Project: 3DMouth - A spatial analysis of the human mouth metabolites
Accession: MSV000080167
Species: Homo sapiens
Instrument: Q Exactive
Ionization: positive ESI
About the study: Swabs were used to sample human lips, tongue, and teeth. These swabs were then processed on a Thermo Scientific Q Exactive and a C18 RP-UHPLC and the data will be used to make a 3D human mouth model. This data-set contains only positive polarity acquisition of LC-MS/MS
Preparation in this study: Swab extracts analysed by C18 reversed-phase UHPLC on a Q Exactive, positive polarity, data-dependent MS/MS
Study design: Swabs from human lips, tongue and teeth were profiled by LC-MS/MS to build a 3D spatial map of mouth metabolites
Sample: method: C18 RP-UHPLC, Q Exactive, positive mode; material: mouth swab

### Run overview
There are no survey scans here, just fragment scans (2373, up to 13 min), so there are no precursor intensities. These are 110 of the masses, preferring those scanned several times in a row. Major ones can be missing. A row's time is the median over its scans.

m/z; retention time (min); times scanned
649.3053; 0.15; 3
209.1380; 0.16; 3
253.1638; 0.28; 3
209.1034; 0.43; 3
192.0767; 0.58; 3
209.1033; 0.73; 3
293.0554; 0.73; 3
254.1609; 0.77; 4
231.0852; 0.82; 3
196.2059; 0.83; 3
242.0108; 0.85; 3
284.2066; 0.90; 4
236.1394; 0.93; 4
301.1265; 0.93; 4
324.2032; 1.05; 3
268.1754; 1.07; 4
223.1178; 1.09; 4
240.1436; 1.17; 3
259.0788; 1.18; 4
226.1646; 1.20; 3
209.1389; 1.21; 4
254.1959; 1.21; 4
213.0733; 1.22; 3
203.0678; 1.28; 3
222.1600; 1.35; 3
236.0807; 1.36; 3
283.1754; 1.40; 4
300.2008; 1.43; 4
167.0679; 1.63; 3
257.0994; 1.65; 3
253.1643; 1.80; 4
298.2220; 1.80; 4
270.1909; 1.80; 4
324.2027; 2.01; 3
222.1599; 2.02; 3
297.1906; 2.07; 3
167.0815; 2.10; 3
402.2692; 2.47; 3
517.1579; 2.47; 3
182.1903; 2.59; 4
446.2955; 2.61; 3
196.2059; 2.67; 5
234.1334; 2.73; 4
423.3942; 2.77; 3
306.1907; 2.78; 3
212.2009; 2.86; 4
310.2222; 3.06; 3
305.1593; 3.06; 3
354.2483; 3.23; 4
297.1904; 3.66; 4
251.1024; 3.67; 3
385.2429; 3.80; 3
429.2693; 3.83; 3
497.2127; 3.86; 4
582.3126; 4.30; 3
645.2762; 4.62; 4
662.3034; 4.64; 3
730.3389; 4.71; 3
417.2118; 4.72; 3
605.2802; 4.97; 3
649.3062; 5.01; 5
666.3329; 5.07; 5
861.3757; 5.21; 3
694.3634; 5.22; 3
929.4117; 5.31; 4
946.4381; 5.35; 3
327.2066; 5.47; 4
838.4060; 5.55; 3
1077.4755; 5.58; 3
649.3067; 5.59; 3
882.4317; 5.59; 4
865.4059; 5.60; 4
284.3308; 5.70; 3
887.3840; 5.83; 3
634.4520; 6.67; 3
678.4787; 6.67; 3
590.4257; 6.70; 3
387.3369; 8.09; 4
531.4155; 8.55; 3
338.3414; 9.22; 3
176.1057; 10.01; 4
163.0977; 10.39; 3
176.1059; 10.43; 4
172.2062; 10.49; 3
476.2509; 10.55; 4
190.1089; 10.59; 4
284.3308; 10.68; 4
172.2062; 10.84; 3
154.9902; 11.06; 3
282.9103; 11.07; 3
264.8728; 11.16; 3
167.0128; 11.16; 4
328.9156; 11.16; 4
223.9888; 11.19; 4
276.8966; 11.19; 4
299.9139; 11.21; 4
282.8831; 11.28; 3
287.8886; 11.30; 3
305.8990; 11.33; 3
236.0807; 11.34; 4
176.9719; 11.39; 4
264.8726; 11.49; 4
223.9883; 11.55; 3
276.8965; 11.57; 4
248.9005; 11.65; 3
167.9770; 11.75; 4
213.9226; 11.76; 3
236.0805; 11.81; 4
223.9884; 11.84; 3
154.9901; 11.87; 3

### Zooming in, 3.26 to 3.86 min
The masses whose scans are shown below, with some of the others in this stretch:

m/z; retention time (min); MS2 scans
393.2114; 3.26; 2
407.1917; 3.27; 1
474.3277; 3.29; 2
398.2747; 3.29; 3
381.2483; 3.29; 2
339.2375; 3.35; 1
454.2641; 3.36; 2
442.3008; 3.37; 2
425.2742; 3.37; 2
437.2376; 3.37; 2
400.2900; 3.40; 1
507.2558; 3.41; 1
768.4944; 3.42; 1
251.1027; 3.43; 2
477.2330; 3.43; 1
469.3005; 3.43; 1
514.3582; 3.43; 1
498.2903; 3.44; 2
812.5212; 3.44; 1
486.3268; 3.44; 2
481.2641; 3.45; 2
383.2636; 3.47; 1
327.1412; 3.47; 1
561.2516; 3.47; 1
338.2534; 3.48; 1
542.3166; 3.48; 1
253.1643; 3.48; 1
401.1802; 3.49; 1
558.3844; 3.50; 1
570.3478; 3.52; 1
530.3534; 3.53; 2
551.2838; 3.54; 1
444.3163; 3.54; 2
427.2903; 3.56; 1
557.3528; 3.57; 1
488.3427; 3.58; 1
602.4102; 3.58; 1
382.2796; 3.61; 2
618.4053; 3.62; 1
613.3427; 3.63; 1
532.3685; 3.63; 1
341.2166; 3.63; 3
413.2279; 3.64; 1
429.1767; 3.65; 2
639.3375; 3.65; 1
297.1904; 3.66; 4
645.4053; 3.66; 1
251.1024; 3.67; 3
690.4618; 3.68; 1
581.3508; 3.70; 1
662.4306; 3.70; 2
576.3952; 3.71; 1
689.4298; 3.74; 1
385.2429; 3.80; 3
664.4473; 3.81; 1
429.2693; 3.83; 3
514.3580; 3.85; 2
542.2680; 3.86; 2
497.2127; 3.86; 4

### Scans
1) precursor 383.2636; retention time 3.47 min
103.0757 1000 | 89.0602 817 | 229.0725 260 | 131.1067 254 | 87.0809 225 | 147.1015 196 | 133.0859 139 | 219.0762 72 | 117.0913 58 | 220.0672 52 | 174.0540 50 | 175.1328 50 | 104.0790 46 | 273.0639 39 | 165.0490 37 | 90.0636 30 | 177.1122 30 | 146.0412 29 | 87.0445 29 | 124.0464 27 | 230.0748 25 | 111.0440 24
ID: [M+H]+ of C18H38O8; best candidate, uncertain: CCCOCCOCCOCCOCCOCCOCCOCCOC. Estimated probability 0.52. Class: Organooxygen compounds.
Assigned peaks: 87.0809 C5H11O+; 89.0602 C4H9O2+; 103.0757 C5H11O2+; 117.0913 C6H13O2+; 131.1067 C7H15O2+; 147.1015 C7H15O3+; 175.1328 C9H19O3+
Chance of each structure for C18H38O8 [M+H]+: CCCOCCOCCOCCOCCOCCOCCOCCOC (0.52); COCCOCCOCCOCCOCCOCCOCCOC(C)C (0.13); something else (0.35)

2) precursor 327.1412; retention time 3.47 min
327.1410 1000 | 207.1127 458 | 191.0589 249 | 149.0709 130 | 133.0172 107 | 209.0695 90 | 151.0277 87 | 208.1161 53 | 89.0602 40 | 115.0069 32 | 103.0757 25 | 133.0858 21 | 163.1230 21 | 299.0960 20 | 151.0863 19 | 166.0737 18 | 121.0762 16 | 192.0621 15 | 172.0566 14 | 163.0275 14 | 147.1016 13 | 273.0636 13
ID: Probably not a sample metabolite as such: calcium adduct ion, CaC14H27N2O2S+. Estimated probability 0.51.

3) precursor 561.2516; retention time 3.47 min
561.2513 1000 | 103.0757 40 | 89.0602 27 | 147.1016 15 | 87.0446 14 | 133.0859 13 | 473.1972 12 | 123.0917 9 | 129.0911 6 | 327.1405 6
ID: Ion formula probably C24H42NaO13+. Another ion of the same compound would help confirm this. Estimated probability 0.67.
Assigned peaks: 87.0446 C4H7O2+; 89.0602 C4H9O2+; 103.0757 C5H11O2+; 129.0911 C7H13O2+; 147.1016 C7H15O3+; 327.1405 C14H24NaO7+; 473.1972 C20H34NaO11+ (loss of C4H8O2); 561.2513 C24H42NaO13+ precursor

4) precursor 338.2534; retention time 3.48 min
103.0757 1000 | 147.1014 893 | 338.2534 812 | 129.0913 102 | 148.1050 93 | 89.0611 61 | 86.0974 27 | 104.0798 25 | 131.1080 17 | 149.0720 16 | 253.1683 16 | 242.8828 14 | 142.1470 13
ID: Ion formula probably C16H36NO6+. Estimated probability 0.57.
Assigned peaks: 89.0611 C4H9O2+; 103.0757 C5H11O2+; 129.0913 C7H13O2+; 147.1014 C7H15O3+; 338.2534 C16H36NO6+ precursor

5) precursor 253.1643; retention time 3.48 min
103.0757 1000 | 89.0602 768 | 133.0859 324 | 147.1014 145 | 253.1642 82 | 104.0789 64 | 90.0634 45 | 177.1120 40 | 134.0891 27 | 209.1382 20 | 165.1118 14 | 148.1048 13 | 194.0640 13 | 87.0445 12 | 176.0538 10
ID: [M+H]+ of C11H24O6; probably 2,5,8,11,14-Pentaoxahexadecan-16-ol, COCCOCCOCCOCCOCCO or a near isomer. Estimated probability 0.84. Class: Organooxygen compounds.
Assigned peaks: 89.0602 C4H9O2+; 103.0757 C5H11O2+; 147.1014 C7H15O3+; 177.1120 C8H17O4+ (loss of C3H8O2); 253.1642 C11H25O6+ precursor
Chance of each structure for C11H24O6 [M+H]+: 2,5,8,11,14-Pentaoxahexadecan-16-ol, COCCOCCOCCOCCOCCO (0.48); something else (0.52)

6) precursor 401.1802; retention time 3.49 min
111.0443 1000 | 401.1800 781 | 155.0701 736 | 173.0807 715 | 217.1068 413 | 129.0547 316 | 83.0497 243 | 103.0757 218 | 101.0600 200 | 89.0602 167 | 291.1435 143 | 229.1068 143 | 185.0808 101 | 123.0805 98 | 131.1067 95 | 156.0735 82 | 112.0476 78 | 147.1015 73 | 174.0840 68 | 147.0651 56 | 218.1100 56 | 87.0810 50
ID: Probably not a sample metabolite as such: magnesium adduct ion, MgC13H33N2O8S+. Estimated probability 0.63.

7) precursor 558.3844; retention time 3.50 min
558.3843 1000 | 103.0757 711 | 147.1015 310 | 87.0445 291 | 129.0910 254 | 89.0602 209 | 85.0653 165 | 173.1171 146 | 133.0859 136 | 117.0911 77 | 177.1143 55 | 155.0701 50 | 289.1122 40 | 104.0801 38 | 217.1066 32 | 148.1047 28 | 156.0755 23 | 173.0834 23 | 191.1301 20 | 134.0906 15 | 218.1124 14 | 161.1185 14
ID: Ion formula probably C26H56NO11+. This scan alone may not settle the call. Estimated probability 0.65.
Assigned peaks: 85.0653 C5H9O+; 87.0445 C4H7O2+; 89.0602 C4H9O2+; 103.0757 C5H11O2+; 117.0911 C6H13O2+; 129.0910 C7H13O2+; 147.1015 C7H15O3+; 173.1171 C9H17O3+; 177.1143 C8H17O4+; 217.1066 C10H17O5+; 289.1122 C9H21O10+; 558.3843 C26H56NO11+ precursor

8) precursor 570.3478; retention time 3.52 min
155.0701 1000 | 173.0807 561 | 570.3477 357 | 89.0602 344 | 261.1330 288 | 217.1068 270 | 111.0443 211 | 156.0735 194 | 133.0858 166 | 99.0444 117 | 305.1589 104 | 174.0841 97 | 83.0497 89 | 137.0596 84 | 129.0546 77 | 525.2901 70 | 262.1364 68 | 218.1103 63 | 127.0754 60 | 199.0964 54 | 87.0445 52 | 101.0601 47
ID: By mass alone: 89.0602 C4H9O2+, 87.0445 C4H7O2+.

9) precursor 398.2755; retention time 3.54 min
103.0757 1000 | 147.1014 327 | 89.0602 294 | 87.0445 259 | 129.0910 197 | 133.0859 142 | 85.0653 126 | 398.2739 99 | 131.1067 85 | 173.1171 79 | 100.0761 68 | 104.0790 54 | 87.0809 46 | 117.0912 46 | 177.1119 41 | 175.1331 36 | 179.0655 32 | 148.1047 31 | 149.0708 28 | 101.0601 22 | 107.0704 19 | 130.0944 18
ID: [M+NH4]+ of C18H36O8; best candidate, uncertain: C=CCOCCOCCOCCOCCOCCOCCOCCOC. Estimated probability 0.68. Class: Organooxygen compounds.
Assigned peaks: 85.0653 C5H9O+; 87.0445 C4H7O2+; 87.0809 C5H11O+; 89.0602 C4H9O2+; 103.0757 C5H11O2+; 117.0912 C6H13O2+; 129.0910 C7H13O2+; 131.1067 C7H15O2+; 147.1014 C7H15O3+; 173.1171 C9H17O3+; 177.1119 C8H17O4+; 398.2739 C18H40NO8+ precursor
Chance of each structure for C18H36O8 [M+NH4]+: C=CCOCCOCCOCCOCCOCCOCCOCCOC (0.68); something else (0.32)

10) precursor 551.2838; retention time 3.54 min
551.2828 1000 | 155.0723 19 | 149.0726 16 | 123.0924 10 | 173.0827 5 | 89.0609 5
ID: C24H48KO11+; most likely C24H48O11 as [M+K]+. No structure assigned. Another ion of the same compound would help confirm this. Estimated probability 0.85.
Assigned peaks: 89.0609 C4H9O2+; 149.0726 C8H14K+; 173.0827 C8H13O4+; 551.2828 C24H48KO11+ precursor

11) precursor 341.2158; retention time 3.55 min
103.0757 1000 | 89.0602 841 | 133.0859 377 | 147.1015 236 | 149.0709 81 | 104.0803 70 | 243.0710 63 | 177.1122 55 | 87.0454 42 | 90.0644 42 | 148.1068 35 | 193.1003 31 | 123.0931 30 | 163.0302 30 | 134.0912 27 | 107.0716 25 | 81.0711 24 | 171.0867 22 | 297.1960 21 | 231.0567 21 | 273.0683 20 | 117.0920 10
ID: Tentatively COCCOCCOCCOCCOCCOCCOCCO or a related isomer (C15H32O8, [M+H]+). Estimated probability 0.52. Class: Organooxygen compounds.
Assigned peaks: 87.0454 C4H7O2+; 89.0602 C4H9O2+; 103.0757 C5H11O2+; 147.1015 C7H15O3+; 177.1122 C8H17O4+
Chance of each structure for C15H32O8 [M+H]+: COCCOCCOCCOCCOCCOCCOCCO (0.50); something else (0.50)

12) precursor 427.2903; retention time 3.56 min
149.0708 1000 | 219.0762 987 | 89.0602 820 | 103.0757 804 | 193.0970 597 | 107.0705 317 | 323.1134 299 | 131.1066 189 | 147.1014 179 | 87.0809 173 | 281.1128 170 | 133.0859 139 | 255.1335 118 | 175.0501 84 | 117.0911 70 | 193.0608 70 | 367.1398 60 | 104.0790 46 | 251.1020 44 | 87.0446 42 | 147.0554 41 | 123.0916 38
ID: Ion formula probably C20H43O9+. Much of the strong signal is not assigned to this ion.

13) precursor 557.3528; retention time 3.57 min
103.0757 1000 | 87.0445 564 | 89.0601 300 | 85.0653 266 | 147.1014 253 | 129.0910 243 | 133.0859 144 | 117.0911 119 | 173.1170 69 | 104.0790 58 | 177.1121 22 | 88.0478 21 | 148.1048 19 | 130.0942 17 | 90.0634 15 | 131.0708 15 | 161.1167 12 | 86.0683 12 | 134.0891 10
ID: [M+H]+ of C26H52O12; best candidate, uncertain: C=CCOCCOCCOCCOCCOCCOCCOCCOCCOCCOCCOCCOC. Estimated probability 0.61. Class: Organooxygen compounds.
Assigned peaks: 85.0653 C5H9O+; 87.0445 C4H7O2+; 89.0601 C4H9O2+; 103.0757 C5H11O2+; 117.0911 C6H13O2+; 129.0910 C7H13O2+; 147.1014 C7H15O3+; 173.1170 C9H17O3+
Chance of each structure for C26H52O12 [M+H]+: C=CCOCCOCCOCCOCCOCCOCCOCCOCCOCCOCCOCCOC (0.61); COCCOCCOCCOCCOCCOCCOCCOCCOCCOCCOC1CCCCO1 (0.06); C=COCCCOCCOCCOCCOCCOCCOCCOCCOCCOCCOCCOC (0.03); something else (0.30)

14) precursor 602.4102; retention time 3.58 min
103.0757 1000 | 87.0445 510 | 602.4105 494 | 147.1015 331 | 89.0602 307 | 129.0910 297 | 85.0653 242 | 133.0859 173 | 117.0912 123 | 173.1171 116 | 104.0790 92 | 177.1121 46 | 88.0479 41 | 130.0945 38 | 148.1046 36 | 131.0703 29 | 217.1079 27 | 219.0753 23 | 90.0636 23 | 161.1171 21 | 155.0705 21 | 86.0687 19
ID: Ion formula probably C28H60NO12+. Estimated probability 0.60.
Assigned peaks: 85.0653 C5H9O+; 87.0445 C4H7O2+; 89.0602 C4H9O2+; 103.0757 C5H11O2+; 117.0912 C6H13O2+; 129.0910 C7H13O2+; 147.1015 C7H15O3+; 173.1171 C9H17O3+; 177.1121 C8H17O4+; 602.4105 C28H60NO12+ precursor
Chance of each structure for C28H56O12 [M+NH4]+: C=CCOCCOCCOCCOCCOCCOCCOCCOCCOCCOCCOCCOC(C)C (0.11); something else (0.89)

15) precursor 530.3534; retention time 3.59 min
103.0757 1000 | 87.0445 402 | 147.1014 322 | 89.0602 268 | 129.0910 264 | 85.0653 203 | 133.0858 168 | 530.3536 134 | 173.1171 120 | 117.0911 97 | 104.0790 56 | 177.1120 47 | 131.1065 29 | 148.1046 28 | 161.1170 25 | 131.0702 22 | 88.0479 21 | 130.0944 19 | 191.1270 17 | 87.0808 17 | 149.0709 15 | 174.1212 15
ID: Elutes with scan 10, and the two masses fit one molecule, C24H48O11, as [M+K]+ there and [M+NH4]+ here. [M+NH4]+ of C24H48O11; best candidate, uncertain: C=CCOCCOCCOCCOCCOCCOCCOCCOCCOCCOCCOC. Estimated probability 0.53. Class: Organooxygen compounds.
Assigned peaks: 85.0653 C5H9O+; 87.0445 C4H7O2+; 89.0602 C4H9O2+; 103.0757 C5H11O2+; 117.0911 C6H13O2+; 129.0910 C7H13O2+; 147.1014 C7H15O3+; 173.1171 C9H17O3+; 177.1120 C8H17O4+; 530.3536 C24H52NO11+ precursor
Chance of each structure for C24H48O11 [M+NH4]+: C=CCOCCOCCOCCOCCOCCOCCOCCOCCOCCOCCOC (0.53); C=COCCCOCCOCCOCCOCCOCCOCCOCCOCCOCCOC (0.03); something else (0.44)

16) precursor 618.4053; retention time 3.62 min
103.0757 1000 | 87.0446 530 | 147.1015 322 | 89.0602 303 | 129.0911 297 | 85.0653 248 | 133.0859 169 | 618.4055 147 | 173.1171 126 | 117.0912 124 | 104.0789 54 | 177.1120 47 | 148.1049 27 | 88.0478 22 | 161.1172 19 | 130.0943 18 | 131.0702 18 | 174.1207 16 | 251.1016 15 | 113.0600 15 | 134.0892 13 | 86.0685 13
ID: [M+NH4]+ of C28H56O13; best candidate, uncertain: C=CCOCCOCCOCCOCCOCCOCCOCCOCCOCCOCCOCCOCCOC. Estimated probability 0.58. Class: Organooxygen compounds.
Assigned peaks: 85.0653 C5H9O+; 87.0446 C4H7O2+; 89.0602 C4H9O2+; 103.0757 C5H11O2+; 117.0912 C6H13O2+; 129.0911 C7H13O2+; 147.1015 C7H15O3+; 173.1171 C9H17O3+; 177.1120 C8H17O4+; 618.4055 C28H60NO13+ precursor
Chance of each structure for C28H56O13 [M+NH4]+: C=CCOCCOCCOCCOCCOCCOCCOCCOCCOCCOCCOCCOCCOC (0.58); COCCOCCOCCOCCOCCOCCOCCOCCOCCOCCOCCOC1CCCCO1 (0.05); C=COCCCOCCOCCOCCOCCOCCOCCOCCOCCOCCOCCOCCOC (0.03); something else (0.34)

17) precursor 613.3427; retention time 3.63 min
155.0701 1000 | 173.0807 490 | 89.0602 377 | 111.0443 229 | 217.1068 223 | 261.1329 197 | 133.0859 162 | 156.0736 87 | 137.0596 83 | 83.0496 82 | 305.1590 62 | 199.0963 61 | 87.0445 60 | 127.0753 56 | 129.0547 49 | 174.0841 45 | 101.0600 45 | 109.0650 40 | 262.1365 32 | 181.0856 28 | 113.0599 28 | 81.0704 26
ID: Ion formula probably C28H53O14+. Estimated probability 0.90.
Assigned peaks: 83.0496 C5H7O+; 87.0445 C4H7O2+; 89.0602 C4H9O2+; 101.0600 C5H9O2+; 111.0443 C6H7O2+; 127.0753 C7H11O2+; 129.0547 C6H9O3+; 137.0596 C8H9O2+; 173.0807 C8H13O4+; 199.0963 C10H15O4+; 217.1068 C10H17O5+; 261.1329 C12H21O6+; 305.1590 C14H25O7+

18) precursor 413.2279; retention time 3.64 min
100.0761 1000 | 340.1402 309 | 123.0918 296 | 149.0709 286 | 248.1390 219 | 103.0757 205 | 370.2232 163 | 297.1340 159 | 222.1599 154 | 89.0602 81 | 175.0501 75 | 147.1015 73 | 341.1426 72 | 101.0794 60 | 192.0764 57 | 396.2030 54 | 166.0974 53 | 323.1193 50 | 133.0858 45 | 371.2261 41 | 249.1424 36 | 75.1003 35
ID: Ion formula probably C21H29N6O3+. Estimated probability 0.76.
Assigned peaks: 100.0761 C5H10NO+; 103.0757 C5H11O2+; 123.0918 C7H11N2+; 147.1015 C7H15O3+; 149.0709 C8H9N2O+; 166.0974 C8H12N3O+; 175.0501 C9H7N2O2+; 297.1340 C16H17N4O2+; 340.1402 C17H18N5O3+ (loss of C4H11N); 370.2232 C20H28N5O2+ (loss of HNCO); 396.2030 C21H26N5O3+ (loss of NH3)

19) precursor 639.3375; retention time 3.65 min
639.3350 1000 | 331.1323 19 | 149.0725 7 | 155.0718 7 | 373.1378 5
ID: Elutes with scan 16, and the two masses fit one molecule, C28H56O13, as [M+NH4]+ there and [M+K]+ here. That would make the ion C28H56KO13+.
Assigned peaks: 149.0725 C8H14K+; 373.1378 C13H25O12+; 639.3350 C28H56KO13+ precursor

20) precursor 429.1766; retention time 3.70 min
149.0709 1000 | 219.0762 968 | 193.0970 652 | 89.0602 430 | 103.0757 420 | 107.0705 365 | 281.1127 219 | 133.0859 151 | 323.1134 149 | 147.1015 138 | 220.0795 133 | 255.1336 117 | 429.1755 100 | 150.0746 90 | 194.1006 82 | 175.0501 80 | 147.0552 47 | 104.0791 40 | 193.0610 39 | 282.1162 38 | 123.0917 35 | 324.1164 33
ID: Ion formula probably C21H25N4O6+. Estimated probability 0.56.
Assigned peaks: 103.0757 C5H11O2+; 107.0705 C4H11O3+; 147.0552 C8H7N2O+; 147.1015 C7H15O3+; 149.0709 C8H9N2O+; 175.0501 C9H7N2O2+; 193.0970 C10H13N2O2+; 219.0762 C11H11N2O3+; 281.1127 C13H17N2O5+; 323.1134 C17H15N4O3+; 429.1755 C21H25N4O6+ precursor
Chance of each structure for C21H24N4O6 [M+H]+: Cc1ccc(NC(=O)Nc2ccc(C)c(NC(=O)OCCOCCO)c2)cc1N=C=O (in silico) (0.14); something else (0.86)

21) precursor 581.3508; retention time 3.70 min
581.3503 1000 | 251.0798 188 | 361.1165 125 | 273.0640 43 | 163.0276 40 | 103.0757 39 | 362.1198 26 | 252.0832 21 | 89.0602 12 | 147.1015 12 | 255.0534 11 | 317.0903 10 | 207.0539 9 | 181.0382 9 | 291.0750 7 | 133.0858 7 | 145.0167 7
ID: Composition C26H54NaO12+; not identified further. Another ion of the same compound would help confirm this.

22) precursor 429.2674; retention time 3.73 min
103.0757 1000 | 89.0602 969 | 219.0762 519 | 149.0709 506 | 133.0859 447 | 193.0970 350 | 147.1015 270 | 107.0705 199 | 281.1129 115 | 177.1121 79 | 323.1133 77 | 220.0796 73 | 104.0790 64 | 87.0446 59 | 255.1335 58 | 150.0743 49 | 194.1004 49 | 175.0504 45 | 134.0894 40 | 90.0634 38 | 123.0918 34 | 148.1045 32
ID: C19H41O10+; most likely C19H40O10 as [M+H]+. No structure assigned. Estimated probability 0.76. Class: Organooxygen compounds.
Assigned peaks: 87.0446 C4H7O2+; 89.0602 C4H9O2+; 103.0757 C5H11O2+; 107.0705 C4H11O3+; 147.1015 C7H15O3+; 177.1121 C8H17O4+
Chance of each structure for C19H40O10 [M+H]+: nonaethylene glycol monomethyl ether, COCCOCCOCCOCCOCCOCCOCCOCCOCCO (0.27); something else (0.73)

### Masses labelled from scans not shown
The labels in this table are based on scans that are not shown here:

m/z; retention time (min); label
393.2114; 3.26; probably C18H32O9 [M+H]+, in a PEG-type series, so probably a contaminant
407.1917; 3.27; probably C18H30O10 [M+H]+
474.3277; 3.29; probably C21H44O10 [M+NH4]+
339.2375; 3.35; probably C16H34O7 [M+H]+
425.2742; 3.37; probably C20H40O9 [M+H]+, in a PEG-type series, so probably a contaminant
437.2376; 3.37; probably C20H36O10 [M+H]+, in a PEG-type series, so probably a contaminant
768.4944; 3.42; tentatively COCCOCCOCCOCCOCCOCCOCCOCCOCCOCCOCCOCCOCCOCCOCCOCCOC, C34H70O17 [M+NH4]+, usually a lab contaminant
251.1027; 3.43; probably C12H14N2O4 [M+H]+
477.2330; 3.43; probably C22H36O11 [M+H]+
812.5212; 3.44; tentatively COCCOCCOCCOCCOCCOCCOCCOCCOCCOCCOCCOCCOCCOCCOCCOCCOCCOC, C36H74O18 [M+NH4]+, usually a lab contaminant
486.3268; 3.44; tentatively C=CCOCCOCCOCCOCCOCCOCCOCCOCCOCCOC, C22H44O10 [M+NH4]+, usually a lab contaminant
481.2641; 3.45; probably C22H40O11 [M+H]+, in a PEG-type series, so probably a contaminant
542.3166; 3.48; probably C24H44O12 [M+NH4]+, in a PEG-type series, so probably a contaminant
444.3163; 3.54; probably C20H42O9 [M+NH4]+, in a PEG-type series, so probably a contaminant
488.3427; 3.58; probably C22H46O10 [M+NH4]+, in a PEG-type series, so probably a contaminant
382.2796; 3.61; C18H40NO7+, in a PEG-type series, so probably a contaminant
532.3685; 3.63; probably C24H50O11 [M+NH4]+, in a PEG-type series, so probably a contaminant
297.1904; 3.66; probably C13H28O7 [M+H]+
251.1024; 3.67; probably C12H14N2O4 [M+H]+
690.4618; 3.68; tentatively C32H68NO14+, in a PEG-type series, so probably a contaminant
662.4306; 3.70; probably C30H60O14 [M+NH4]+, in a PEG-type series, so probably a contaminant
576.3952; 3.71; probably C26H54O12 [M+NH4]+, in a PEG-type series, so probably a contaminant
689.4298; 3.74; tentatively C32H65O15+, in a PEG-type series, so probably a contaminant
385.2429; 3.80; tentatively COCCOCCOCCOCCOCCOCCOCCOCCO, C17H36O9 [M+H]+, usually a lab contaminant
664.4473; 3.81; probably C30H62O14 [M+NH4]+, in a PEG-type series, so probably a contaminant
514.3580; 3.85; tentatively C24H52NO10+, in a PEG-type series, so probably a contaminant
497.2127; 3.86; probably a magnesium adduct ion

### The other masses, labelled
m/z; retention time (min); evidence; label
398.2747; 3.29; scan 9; tentatively C=CCOCCOCCOCCOCCOCCOCCOCCOC, C18H36O8 [M+NH4]+, usually a lab contaminant
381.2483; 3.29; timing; probably [M+H]+ of the molecule that gives 398.2747 (tentatively C=CCOCCOCCOCCOCCOCCOCCOCCOC), usually a lab contaminant
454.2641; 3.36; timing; probably [M+NH4]+ of the molecule that gives 437.2376 (C20H36O10), in a PEG-type series, so probably a contaminant
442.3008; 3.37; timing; probably [M+NH4]+ of the molecule that gives 425.2742 (C20H40O9), in a PEG-type series, so probably a contaminant
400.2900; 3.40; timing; probably [M+NH4]+ of the molecule that gives 383.2636 (tentatively CCCOCCOCCOCCOCCOCCOCCOCCOC), usually a lab contaminant
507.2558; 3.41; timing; probably [M+K]+ of the molecule that gives 486.3268 (tentatively C=CCOCCOCCOCCOCCOCCOCCOCCOCCOCCOC), usually a lab contaminant
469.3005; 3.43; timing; probably [M+H]+ of the molecule that gives 486.3268 (tentatively C=CCOCCOCCOCCOCCOCCOCCOCCOCCOCCOC), usually a lab contaminant
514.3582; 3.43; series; likely a PEG-type polymer or detergent, in a series with steps of C2H4O
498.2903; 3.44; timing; probably [M+NH4]+ of the molecule that gives 481.2641 (C22H40O11), in a PEG-type series, so probably a contaminant
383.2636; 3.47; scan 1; tentatively CCCOCCOCCOCCOCCOCCOCCOCCOC, C18H38O8 [M+H]+, usually a lab contaminant
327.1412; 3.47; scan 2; probably a calcium adduct ion
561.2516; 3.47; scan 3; tentatively C24H42NaO13+
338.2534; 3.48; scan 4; tentatively C16H36NO6+, in a PEG-type series, so probably a contaminant
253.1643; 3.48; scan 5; likely 2,5,8,11,14-Pentaoxahexadecan-16-ol or an isomer, C11H24O6 [M+H]+, usually a lab contaminant
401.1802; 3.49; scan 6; probably a magnesium adduct ion
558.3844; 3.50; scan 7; tentatively C26H56NO11+, in a PEG-type series, so probably a contaminant
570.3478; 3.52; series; likely a PEG-type polymer or detergent, in a series with steps of C2H4O
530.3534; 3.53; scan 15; tentatively C=CCOCCOCCOCCOCCOCCOCCOCCOCCOCCOCCOC, C24H48O11 [M+NH4]+, usually a lab contaminant
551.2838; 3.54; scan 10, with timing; probably [M+K]+ of the molecule that gives 530.3534 (tentatively C=CCOCCOCCOCCOCCOCCOCCOCCOCCOCCOCCOC), usually a lab contaminant
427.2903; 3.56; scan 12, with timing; probably [M+H]+ of the molecule that gives 444.3163 (C20H42O9), in a PEG-type series, so probably a contaminant
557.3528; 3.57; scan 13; tentatively C=CCOCCOCCOCCOCCOCCOCCOCCOCCOCCOCCOCCOC, C26H52O12 [M+H]+, usually a lab contaminant
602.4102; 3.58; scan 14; tentatively C28H60NO12+, in a PEG-type series, so probably a contaminant
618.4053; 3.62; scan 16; tentatively C=CCOCCOCCOCCOCCOCCOCCOCCOCCOCCOCCOCCOCCOC, C28H56O13 [M+NH4]+, usually a lab contaminant
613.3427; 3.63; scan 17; tentatively C28H53O14+, in a PEG-type series, so probably a contaminant
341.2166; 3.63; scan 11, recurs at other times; tentatively COCCOCCOCCOCCOCCOCCOCCO or an isomer, C15H32O8 [M+H]+, usually a lab contaminant (perhaps background, or a peak's tail)
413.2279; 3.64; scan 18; tentatively C21H29N6O3+
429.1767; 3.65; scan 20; tentatively C21H25N4O6+
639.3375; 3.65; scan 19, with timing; probably [M+K]+ of the molecule that gives 618.4053 (tentatively C=CCOCCOCCOCCOCCOCCOCCOCCOCCOCCOCCOCCOCCOC), usually a lab contaminant
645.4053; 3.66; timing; probably [M+H]+ of the molecule that gives 662.4306 (C30H60O14), in a PEG-type series, so probably a contaminant
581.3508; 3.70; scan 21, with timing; probably [M+Na]+ of the molecule that gives 576.3952 (C26H54O12), in a PEG-type series, so probably a contaminant
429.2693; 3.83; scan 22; probably C19H40O10 [M+H]+, in a PEG-type series, so probably a contaminant
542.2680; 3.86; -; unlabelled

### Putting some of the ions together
- At 3.29 min, 2 masses probably come from one molecule, tentatively C=CCOCCOCCOCCOCCOCCOCCOCCOC (C18H36O8), usually a lab contaminant: 398.2747 [M+NH4]+ and 381.2483 [M+H]+.
- At 3.37 min, 2 masses probably come from one molecule, C20H40O9, in a PEG-type series, so probably a contaminant: 425.2742 [M+H]+ and 442.3008 [M+NH4]+.
- At 3.37 min, 2 masses probably come from one molecule, C20H36O10, in a PEG-type series, so probably a contaminant: 437.2376 [M+H]+ and 454.2641 [M+NH4]+.
- At 3.44 min, 3 masses probably come from one molecule, tentatively C=CCOCCOCCOCCOCCOCCOCCOCCOCCOCCOC (C22H44O10), usually a lab contaminant: 486.3268 [M+NH4]+, 469.3005 [M+H]+ and 507.2558 [M+K]+.
- At 3.45 min, 2 masses probably come from one molecule, C22H40O11, in a PEG-type series, so probably a contaminant: 481.2641 [M+H]+ and 498.2903 [M+NH4]+.
- At 3.47 min, 2 masses probably come from one molecule, tentatively CCCOCCOCCOCCOCCOCCOCCOCCOC (C18H38O8), usually a lab contaminant: 383.2636 [M+H]+ and 400.2900 [M+NH4]+.
- At 3.53 min, 2 masses probably come from one molecule, tentatively C=CCOCCOCCOCCOCCOCCOCCOCCOCCOCCOCCOC (C24H48O11), usually a lab contaminant: 530.3534 [M+NH4]+ and 551.2838 [M+K]+.
- At 3.54 min, 2 masses probably come from one molecule, C20H42O9, in a PEG-type series, so probably a contaminant: 444.3163 [M+NH4]+ and 427.2903 [M+H]+.
- At 3.62 min, 2 masses probably come from one molecule, tentatively C=CCOCCOCCOCCOCCOCCOCCOCCOCCOCCOCCOCCOCCOC (C28H56O13), usually a lab contaminant: 618.4053 [M+NH4]+ and 639.3375 [M+K]+.
- At 3.70 min, 2 masses probably come from one molecule, C30H60O14, in a PEG-type series, so probably a contaminant: 662.4306 [M+NH4]+ and 645.4053 [M+H]+.
- At 3.71 min, 2 masses probably come from one molecule, C26H54O12, in a PEG-type series, so probably a contaminant: 576.3952 [M+NH4]+ and 581.3508 [M+Na]+.